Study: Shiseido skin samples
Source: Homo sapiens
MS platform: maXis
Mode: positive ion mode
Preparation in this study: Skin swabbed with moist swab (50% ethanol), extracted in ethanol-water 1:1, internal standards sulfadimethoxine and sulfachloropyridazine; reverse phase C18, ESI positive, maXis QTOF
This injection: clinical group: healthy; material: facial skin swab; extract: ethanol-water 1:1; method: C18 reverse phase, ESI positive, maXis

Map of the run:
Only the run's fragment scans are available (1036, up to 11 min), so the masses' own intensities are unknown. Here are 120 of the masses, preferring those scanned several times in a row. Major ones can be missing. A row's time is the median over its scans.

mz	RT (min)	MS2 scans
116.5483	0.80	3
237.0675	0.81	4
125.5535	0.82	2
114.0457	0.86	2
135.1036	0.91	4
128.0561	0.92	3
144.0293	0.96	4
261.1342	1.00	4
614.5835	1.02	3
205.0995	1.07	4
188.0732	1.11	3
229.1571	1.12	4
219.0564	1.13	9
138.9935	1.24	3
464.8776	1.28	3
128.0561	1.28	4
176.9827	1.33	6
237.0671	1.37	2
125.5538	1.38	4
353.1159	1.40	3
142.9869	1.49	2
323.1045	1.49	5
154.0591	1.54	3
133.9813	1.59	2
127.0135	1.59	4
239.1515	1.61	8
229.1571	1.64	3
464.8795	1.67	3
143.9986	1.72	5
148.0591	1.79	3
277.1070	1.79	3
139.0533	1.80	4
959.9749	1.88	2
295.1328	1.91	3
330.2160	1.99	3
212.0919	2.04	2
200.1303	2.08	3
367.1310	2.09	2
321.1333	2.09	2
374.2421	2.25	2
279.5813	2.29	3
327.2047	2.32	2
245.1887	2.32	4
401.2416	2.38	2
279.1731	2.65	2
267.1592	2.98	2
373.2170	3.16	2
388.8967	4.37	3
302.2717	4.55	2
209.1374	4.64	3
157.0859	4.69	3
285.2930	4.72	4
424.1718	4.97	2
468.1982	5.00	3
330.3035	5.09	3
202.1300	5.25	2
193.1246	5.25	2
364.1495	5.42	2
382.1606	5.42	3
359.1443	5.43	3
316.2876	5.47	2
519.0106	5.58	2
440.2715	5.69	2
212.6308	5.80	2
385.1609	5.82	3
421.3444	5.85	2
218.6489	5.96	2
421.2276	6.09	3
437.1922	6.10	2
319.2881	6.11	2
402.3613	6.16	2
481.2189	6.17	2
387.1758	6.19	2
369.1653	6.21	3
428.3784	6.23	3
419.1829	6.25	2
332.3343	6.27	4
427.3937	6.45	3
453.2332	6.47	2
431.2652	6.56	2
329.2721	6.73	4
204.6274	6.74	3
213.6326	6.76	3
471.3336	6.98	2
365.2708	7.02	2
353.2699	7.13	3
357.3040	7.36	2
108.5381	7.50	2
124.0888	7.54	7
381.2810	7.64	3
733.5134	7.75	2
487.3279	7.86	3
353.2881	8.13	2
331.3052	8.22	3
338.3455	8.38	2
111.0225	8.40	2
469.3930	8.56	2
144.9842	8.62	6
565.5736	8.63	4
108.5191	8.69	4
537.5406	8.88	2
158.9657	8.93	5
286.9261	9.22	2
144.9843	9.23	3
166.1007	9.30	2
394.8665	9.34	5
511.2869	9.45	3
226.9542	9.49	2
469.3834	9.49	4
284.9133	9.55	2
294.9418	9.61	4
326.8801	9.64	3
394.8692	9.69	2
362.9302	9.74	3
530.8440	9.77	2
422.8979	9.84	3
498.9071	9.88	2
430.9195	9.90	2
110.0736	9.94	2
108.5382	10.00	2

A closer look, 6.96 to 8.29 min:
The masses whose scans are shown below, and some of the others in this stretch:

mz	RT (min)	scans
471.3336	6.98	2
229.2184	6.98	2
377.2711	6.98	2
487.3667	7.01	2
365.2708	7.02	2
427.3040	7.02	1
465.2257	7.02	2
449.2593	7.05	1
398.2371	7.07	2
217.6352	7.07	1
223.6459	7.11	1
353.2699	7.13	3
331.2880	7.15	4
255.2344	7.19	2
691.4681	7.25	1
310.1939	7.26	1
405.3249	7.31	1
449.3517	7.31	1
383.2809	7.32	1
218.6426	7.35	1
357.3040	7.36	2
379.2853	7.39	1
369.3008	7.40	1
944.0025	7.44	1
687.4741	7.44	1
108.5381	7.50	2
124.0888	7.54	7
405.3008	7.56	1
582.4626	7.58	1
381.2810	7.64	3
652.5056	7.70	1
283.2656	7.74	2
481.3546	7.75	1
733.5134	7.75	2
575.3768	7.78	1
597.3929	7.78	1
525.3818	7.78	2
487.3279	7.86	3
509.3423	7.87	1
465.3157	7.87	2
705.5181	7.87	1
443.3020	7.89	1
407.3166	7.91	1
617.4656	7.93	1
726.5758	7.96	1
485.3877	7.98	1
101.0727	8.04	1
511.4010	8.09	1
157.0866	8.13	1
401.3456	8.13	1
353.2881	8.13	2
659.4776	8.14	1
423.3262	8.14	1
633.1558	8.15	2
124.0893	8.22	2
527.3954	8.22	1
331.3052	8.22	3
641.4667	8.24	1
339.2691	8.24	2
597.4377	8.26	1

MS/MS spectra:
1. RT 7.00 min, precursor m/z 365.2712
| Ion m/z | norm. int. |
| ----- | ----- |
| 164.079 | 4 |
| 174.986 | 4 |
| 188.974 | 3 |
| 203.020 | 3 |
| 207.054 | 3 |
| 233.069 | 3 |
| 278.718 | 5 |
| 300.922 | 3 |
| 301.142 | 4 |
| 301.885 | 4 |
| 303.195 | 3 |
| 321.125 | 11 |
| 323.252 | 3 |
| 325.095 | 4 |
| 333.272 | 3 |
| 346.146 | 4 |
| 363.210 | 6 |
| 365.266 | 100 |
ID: Tentative composition C20H38NaO4+. This ion alone may not settle the call.

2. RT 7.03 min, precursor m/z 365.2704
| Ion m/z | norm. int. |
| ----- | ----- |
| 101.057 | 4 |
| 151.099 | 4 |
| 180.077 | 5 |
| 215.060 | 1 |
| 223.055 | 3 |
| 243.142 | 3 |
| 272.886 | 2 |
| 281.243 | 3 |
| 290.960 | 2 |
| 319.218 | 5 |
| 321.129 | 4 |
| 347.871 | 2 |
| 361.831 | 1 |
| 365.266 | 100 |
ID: Tentative composition C20H38NaO4+. This ion alone may not settle the call.

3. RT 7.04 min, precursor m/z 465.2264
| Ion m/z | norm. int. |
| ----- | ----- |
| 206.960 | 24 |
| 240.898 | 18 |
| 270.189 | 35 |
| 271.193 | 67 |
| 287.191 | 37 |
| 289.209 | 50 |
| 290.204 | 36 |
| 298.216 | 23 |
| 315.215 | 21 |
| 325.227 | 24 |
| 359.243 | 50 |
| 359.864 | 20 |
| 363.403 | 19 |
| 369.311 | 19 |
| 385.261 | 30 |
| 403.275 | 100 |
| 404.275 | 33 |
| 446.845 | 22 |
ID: Losses from the precursor: HPO3 to 385.261. No formula scored well. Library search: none.

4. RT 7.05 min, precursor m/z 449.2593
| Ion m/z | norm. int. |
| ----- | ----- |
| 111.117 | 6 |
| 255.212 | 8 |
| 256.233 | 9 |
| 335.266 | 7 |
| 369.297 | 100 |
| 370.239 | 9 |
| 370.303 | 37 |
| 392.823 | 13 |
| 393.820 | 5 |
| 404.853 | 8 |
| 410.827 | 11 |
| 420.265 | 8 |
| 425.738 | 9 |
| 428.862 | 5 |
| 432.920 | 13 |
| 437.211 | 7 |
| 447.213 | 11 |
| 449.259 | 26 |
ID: Likely 2-[2-(2-tetradecoxyethoxy)ethoxy]ethyl hydrogen sulfate, CCCCCCCCCCCCCCOCCOCCOCCOS(=O)(=O)O or a close isomer (C20H42O7S, [M+Na]+). Class: Organic sulfuric acids and derivatives. A better scan would help confirm this.
Annotated peaks: 111.117 C8H15+; 255.212 C16H31S+; 335.266 C18H39O3S+; 369.297 C20H42NaO4+ (SO3 lost); 449.259 C20H42NaO7S+ precursor

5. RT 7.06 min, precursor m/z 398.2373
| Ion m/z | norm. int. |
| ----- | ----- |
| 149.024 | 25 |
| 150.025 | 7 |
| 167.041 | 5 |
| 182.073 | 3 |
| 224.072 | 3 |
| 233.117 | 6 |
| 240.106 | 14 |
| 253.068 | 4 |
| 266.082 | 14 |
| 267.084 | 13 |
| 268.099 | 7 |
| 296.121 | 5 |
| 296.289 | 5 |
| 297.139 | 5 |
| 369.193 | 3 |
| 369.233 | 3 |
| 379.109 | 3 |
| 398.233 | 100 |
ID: Ion formula C24H32NO4+; adduct and structure open. A better scan would help confirm this.

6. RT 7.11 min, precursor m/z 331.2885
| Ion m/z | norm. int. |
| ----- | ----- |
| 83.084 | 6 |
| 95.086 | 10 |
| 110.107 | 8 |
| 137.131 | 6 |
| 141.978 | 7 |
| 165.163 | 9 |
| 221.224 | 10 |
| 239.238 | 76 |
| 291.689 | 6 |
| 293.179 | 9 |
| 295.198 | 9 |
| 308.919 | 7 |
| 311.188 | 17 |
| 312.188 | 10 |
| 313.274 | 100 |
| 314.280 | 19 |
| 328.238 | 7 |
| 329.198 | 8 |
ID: Tentatively the lipid MG 16:0 (C19H38O4, [M+H]+). A better scan would help confirm this.
Annotated peaks: 83.084 C6H11+; 95.086 C7H11+; 137.131 C10H17+; 165.163 C12H21+; 239.238 C16H31O+ (C3H8O3 lost); 313.274 C19H37O3+ (H2O lost)

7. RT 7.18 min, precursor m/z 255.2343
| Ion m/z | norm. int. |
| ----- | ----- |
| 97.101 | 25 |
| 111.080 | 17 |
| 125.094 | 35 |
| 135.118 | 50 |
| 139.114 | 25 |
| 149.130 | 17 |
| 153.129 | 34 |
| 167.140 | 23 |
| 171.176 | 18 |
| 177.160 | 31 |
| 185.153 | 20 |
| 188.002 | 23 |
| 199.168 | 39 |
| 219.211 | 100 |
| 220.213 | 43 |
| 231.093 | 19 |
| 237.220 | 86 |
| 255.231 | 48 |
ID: Losses from the precursor: 2 H2O to 219.211. Candidate ion formulas, none certain: C16H31O2+ 0.71. Under C16H31O2+: fragment formulas: 237.220 C16H29O+, 219.211 C16H27+, 199.168 C12H23O2+, 185.153 C11H21O2+, 171.176 C11H23O+, 153.129 C10H17O+, 135.118 C10H15+, 111.080 C7H11O+, 97.101 C7H13+. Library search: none.

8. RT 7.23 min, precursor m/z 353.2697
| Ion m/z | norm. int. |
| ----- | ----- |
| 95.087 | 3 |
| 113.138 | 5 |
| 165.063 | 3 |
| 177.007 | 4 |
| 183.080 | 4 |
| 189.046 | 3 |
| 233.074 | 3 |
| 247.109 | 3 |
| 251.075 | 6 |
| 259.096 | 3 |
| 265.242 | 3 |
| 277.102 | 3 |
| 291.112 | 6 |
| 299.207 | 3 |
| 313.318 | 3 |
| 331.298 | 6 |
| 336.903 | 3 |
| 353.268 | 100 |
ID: Elutes with scan 6, and together they fit one molecule, C19H38O4, as [M+H]+ there and [M+Na]+ here. So this ion is probably C19H38NaO4+.

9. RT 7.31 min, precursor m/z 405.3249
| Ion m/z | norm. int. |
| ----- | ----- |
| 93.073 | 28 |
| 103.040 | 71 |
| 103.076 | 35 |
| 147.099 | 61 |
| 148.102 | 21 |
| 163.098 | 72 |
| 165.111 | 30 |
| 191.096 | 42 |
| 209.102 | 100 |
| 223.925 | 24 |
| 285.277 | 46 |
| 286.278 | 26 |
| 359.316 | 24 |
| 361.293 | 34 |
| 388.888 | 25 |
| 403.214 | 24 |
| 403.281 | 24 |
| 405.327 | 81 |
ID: Losses from the precursor: CH2O2 to 359.316. Candidate ion formulas, none certain: C22H45O6+ 0.19. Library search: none.

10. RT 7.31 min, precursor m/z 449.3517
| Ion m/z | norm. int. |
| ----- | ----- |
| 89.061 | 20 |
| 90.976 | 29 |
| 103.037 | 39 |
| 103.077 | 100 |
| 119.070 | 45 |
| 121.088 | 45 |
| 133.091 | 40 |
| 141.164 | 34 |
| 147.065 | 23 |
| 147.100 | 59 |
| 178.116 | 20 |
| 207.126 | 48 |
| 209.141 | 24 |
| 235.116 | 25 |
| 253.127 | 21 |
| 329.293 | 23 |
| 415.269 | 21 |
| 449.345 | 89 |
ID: Fragments with one fitting formula: 141.164 C10H21+, 119.070 C5H11O3+, 103.077 C5H11O2+, 89.061 C4H9O2+. No formula scored well. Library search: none.

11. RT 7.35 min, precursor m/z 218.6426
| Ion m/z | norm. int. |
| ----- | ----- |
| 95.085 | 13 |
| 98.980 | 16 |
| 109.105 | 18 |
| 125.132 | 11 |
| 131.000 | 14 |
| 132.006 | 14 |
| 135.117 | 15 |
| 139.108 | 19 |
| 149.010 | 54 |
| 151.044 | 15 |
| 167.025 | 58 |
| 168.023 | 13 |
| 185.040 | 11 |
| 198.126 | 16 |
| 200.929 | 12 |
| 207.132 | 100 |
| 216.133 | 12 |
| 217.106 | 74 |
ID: No formula scored well. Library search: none.

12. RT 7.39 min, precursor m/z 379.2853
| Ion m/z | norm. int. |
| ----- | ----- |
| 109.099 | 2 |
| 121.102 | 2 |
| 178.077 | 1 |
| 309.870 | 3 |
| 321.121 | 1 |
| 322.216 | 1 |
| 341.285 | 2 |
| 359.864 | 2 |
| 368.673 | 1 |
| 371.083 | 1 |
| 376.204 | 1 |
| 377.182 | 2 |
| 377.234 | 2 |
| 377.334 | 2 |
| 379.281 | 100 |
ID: Ion formula C21H40NaO4+; adduct and structure open. This ion alone may not settle the call.

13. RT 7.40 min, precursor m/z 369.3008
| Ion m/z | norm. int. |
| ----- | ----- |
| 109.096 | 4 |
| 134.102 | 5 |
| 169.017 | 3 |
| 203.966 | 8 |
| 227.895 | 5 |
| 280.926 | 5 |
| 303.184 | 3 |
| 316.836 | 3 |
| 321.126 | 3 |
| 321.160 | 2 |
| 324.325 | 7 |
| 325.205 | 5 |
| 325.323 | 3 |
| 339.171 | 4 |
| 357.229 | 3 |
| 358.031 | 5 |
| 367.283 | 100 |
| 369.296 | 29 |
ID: Tentative composition C22H41O4+. A better scan would help confirm this.

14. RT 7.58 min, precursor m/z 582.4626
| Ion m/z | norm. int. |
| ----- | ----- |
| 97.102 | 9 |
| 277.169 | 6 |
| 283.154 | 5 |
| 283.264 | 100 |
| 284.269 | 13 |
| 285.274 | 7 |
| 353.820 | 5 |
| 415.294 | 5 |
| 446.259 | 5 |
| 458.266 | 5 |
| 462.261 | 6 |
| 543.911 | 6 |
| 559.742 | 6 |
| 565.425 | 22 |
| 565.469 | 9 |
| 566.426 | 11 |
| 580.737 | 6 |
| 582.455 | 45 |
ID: Tentatively CCCCCCCCCCCCCCCC(=O)OCCOCCOCCOCCOCCOCCOCCO or a related isomer (C30H60O9, [M+NH4]+). Class: Fatty Acyls. A better scan would help confirm this.
Annotated peaks: 97.102 C7H13+; 283.154 C15H23O5+; 283.264 C18H35O2+; 565.425 C30H61O9+ (NH3 lost); 582.455 C30H64NO9+ precursor

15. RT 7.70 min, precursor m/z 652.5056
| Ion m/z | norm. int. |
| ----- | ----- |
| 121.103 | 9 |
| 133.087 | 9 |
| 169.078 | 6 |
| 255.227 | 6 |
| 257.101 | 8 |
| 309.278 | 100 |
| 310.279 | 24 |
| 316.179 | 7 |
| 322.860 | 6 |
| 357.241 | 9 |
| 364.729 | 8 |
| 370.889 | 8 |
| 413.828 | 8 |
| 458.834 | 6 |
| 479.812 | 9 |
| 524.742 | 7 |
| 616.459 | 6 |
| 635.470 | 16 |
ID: C34H70NO10+; most likely C34H66O10 as [M+NH4]+. No structure assigned. A better scan would help confirm this.
Ranked candidates for C34H66O10 [M+NH4]+: CCCCCCCCC=CCCCCCCCC(=O)OCCOCCOCCOCCOCCOCCOCCOCCO 42%; something else 58%
Annotated peaks: 257.101 C12H17O6+; 309.278 C20H37O2+; 316.179 C15H26NO6+; 357.241 C23H33O3+; 635.470 C34H67O10+ (NH3 lost)

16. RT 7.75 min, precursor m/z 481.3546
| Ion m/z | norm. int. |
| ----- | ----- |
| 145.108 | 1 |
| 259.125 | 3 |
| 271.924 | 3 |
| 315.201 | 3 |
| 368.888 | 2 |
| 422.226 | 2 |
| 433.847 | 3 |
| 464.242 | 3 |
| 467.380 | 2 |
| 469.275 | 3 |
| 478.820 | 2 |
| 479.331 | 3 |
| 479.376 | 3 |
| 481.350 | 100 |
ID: Tentative composition C26H50NaO6+. This ion alone may not settle the call.

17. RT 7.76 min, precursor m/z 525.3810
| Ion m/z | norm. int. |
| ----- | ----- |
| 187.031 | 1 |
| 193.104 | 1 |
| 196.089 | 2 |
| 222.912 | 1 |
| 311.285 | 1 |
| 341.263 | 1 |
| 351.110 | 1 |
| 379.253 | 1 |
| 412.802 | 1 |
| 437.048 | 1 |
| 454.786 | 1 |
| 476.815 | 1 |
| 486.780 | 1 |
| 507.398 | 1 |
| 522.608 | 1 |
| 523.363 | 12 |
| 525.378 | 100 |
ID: Ion formula C28H54NaO7+; adduct and structure open. A better scan would help confirm this.

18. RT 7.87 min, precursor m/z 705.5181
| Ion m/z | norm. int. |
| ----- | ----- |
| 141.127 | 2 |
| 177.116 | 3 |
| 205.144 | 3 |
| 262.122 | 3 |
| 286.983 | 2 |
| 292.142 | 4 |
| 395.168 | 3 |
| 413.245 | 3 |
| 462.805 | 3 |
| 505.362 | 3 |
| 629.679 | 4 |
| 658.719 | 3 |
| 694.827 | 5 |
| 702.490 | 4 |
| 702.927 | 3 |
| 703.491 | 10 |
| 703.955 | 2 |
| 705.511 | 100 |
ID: Tentative composition C36H74NaO11+. This ion alone may not settle the call.

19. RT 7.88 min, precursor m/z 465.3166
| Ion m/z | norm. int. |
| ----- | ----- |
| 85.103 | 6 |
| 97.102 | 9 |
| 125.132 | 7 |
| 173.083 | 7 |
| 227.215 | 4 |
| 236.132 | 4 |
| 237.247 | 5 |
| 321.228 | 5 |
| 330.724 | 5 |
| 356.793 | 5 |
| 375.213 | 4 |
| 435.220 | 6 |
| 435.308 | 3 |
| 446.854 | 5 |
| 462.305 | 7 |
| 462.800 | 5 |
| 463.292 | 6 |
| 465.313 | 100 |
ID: Losses from the precursor: CH2O to 435.308. Fragments with one fitting formula: 125.132 C9H17+, 97.102 C7H13+, 85.103 C6H13+. No formula scored well. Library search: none.

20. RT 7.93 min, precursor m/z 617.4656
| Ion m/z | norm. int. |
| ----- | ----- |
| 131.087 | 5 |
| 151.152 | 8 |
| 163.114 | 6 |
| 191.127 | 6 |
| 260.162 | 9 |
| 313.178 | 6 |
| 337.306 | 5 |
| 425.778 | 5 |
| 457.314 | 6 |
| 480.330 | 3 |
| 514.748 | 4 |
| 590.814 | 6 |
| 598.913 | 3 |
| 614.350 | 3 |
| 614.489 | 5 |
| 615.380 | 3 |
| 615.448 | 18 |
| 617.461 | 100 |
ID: Tentative composition C32H66NaO9+. This ion alone may not settle the call.

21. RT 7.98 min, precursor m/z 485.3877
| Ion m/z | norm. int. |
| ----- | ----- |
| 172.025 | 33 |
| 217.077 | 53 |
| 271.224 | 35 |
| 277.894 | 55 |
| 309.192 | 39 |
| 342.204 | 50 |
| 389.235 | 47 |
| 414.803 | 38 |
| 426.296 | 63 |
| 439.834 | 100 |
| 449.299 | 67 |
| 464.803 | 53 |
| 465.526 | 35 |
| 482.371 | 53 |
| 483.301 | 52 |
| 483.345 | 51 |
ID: Tentative composition C26H54NaO6+. This ion alone may not settle the call.

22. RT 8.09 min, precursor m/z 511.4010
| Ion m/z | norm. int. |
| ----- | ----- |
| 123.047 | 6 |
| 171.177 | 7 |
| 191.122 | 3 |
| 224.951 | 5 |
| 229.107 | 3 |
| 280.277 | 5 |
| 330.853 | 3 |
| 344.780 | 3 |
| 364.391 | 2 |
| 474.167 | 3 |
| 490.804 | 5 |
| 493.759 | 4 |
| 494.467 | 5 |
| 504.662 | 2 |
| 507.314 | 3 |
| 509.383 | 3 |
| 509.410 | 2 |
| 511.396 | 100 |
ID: Tentative composition C28H56NaO6+. This ion alone may not settle the call.

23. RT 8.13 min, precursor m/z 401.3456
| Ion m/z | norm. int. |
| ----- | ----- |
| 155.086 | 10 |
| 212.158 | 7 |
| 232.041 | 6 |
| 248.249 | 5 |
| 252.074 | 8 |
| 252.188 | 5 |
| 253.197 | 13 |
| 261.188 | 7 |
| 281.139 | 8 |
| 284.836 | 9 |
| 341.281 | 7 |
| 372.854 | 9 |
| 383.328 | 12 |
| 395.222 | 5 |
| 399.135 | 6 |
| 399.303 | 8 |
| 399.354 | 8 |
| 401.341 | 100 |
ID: Tentative composition C27H45O2+. A better scan would help confirm this.

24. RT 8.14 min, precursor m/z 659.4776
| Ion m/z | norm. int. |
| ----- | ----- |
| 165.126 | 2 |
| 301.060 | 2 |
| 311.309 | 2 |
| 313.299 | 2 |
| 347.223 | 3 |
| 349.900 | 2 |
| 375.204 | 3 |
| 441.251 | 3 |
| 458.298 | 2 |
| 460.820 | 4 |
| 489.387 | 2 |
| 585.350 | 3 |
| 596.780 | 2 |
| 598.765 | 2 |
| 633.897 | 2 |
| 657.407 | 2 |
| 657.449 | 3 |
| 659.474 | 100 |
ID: Tentative composition C34H68NaO10+. This ion alone may not settle the call.

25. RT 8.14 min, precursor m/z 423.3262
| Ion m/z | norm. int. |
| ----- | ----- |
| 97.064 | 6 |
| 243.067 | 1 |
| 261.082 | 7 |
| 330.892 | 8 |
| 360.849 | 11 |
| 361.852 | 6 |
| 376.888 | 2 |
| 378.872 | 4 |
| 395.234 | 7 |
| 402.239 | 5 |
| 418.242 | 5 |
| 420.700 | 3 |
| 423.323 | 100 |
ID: Tentative composition C27H44NaO2+. This ion alone may not settle the call.

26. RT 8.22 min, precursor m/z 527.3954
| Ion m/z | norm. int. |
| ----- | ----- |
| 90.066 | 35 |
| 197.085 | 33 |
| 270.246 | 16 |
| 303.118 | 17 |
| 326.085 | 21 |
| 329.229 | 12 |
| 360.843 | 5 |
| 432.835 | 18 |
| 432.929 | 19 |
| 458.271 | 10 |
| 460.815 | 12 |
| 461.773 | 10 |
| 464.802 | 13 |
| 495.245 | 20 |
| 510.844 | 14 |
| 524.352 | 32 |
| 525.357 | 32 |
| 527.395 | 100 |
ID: Tentative composition C28H56NaO7+. This ion alone may not settle the call. Much of the strong signal is not assigned to this ion.

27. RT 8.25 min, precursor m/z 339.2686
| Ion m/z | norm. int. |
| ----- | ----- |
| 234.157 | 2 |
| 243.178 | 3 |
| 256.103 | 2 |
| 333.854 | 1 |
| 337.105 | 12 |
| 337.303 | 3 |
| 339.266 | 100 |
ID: Tentative composition C22H36NaO+. This ion alone may not settle the call.

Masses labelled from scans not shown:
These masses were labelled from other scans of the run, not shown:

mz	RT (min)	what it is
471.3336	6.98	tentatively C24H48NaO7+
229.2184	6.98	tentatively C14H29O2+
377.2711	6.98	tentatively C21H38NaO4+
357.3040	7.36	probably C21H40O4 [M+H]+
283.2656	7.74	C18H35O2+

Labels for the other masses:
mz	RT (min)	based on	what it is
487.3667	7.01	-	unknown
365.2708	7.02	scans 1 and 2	tentatively C20H38NaO4+
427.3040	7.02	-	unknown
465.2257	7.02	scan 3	unknown
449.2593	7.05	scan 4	likely 2-[2-(2-tetradecoxyethoxy)ethoxy]ethyl hydrogen sulfate or an isomer, C20H42O7S [M+Na]+, usually a lab contaminant
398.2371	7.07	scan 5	probably C24H32NO4+
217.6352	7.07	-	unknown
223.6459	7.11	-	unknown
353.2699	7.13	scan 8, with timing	probably [M+Na]+ of the molecule that gives 331.2880 (tentatively MG 16:0)
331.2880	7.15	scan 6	tentatively MG 16:0, C19H38O4 [M+H]+
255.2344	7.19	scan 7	unknown
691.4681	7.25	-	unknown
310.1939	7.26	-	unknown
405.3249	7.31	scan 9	unknown
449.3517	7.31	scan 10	unknown
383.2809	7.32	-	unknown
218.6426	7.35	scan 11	unknown
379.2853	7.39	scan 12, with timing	probably [M+Na]+ of the molecule that gives 357.3040 (C21H40O4)
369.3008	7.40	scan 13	tentatively C22H41O4+
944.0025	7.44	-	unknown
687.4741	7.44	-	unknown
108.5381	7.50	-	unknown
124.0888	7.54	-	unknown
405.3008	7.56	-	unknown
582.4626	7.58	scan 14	tentatively CCCCCCCCCCCCCCCC(=O)OCCOCCOCCOCCOCCOCCOCCO or an isomer, C30H60O9 [M+NH4]+, usually a lab contaminant
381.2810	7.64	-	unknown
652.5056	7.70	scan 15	probably C34H66O10 [M+NH4]+
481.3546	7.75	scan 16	tentatively C26H50NaO6+
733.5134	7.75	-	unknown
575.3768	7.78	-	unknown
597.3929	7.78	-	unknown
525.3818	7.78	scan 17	probably C28H54NaO7+
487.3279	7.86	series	probably an ethoxylated polymer, one of a series 44.026 Da apart in neutral mass
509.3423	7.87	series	probably an ethoxylated polymer, one of a series 44.026 Da apart in neutral mass
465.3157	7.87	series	probably an ethoxylated polymer, one of a series 44.026 Da apart in neutral mass
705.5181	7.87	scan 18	tentatively C36H74NaO11+
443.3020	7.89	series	probably an ethoxylated polymer, one of a series 44.026 Da apart in neutral mass
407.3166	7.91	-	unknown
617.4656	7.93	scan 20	tentatively C32H66NaO9+
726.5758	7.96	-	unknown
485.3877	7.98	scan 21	tentatively C26H54NaO6+
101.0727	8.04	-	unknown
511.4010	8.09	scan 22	tentatively C28H56NaO6+
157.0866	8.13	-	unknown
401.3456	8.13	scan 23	tentatively C27H45O2+
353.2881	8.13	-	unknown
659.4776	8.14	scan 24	tentatively C34H68NaO10+
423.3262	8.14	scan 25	tentatively C27H44NaO2+
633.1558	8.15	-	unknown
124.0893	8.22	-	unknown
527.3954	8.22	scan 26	tentatively C28H56NaO7+ (the spectrum may be mixed)
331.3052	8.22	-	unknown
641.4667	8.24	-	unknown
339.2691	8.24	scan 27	tentatively C22H36NaO+
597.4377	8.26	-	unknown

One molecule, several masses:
- At 7.15 min, 2 masses probably come from one molecule, tentatively MG 16:0 (C19H38O4): 331.2880 [M+H]+ and 353.2699 [M+Na]+.
- At 7.36 min, 2 masses probably come from one molecule, C21H40O4: 357.3040 [M+H]+ and 379.2853 [M+Na]+.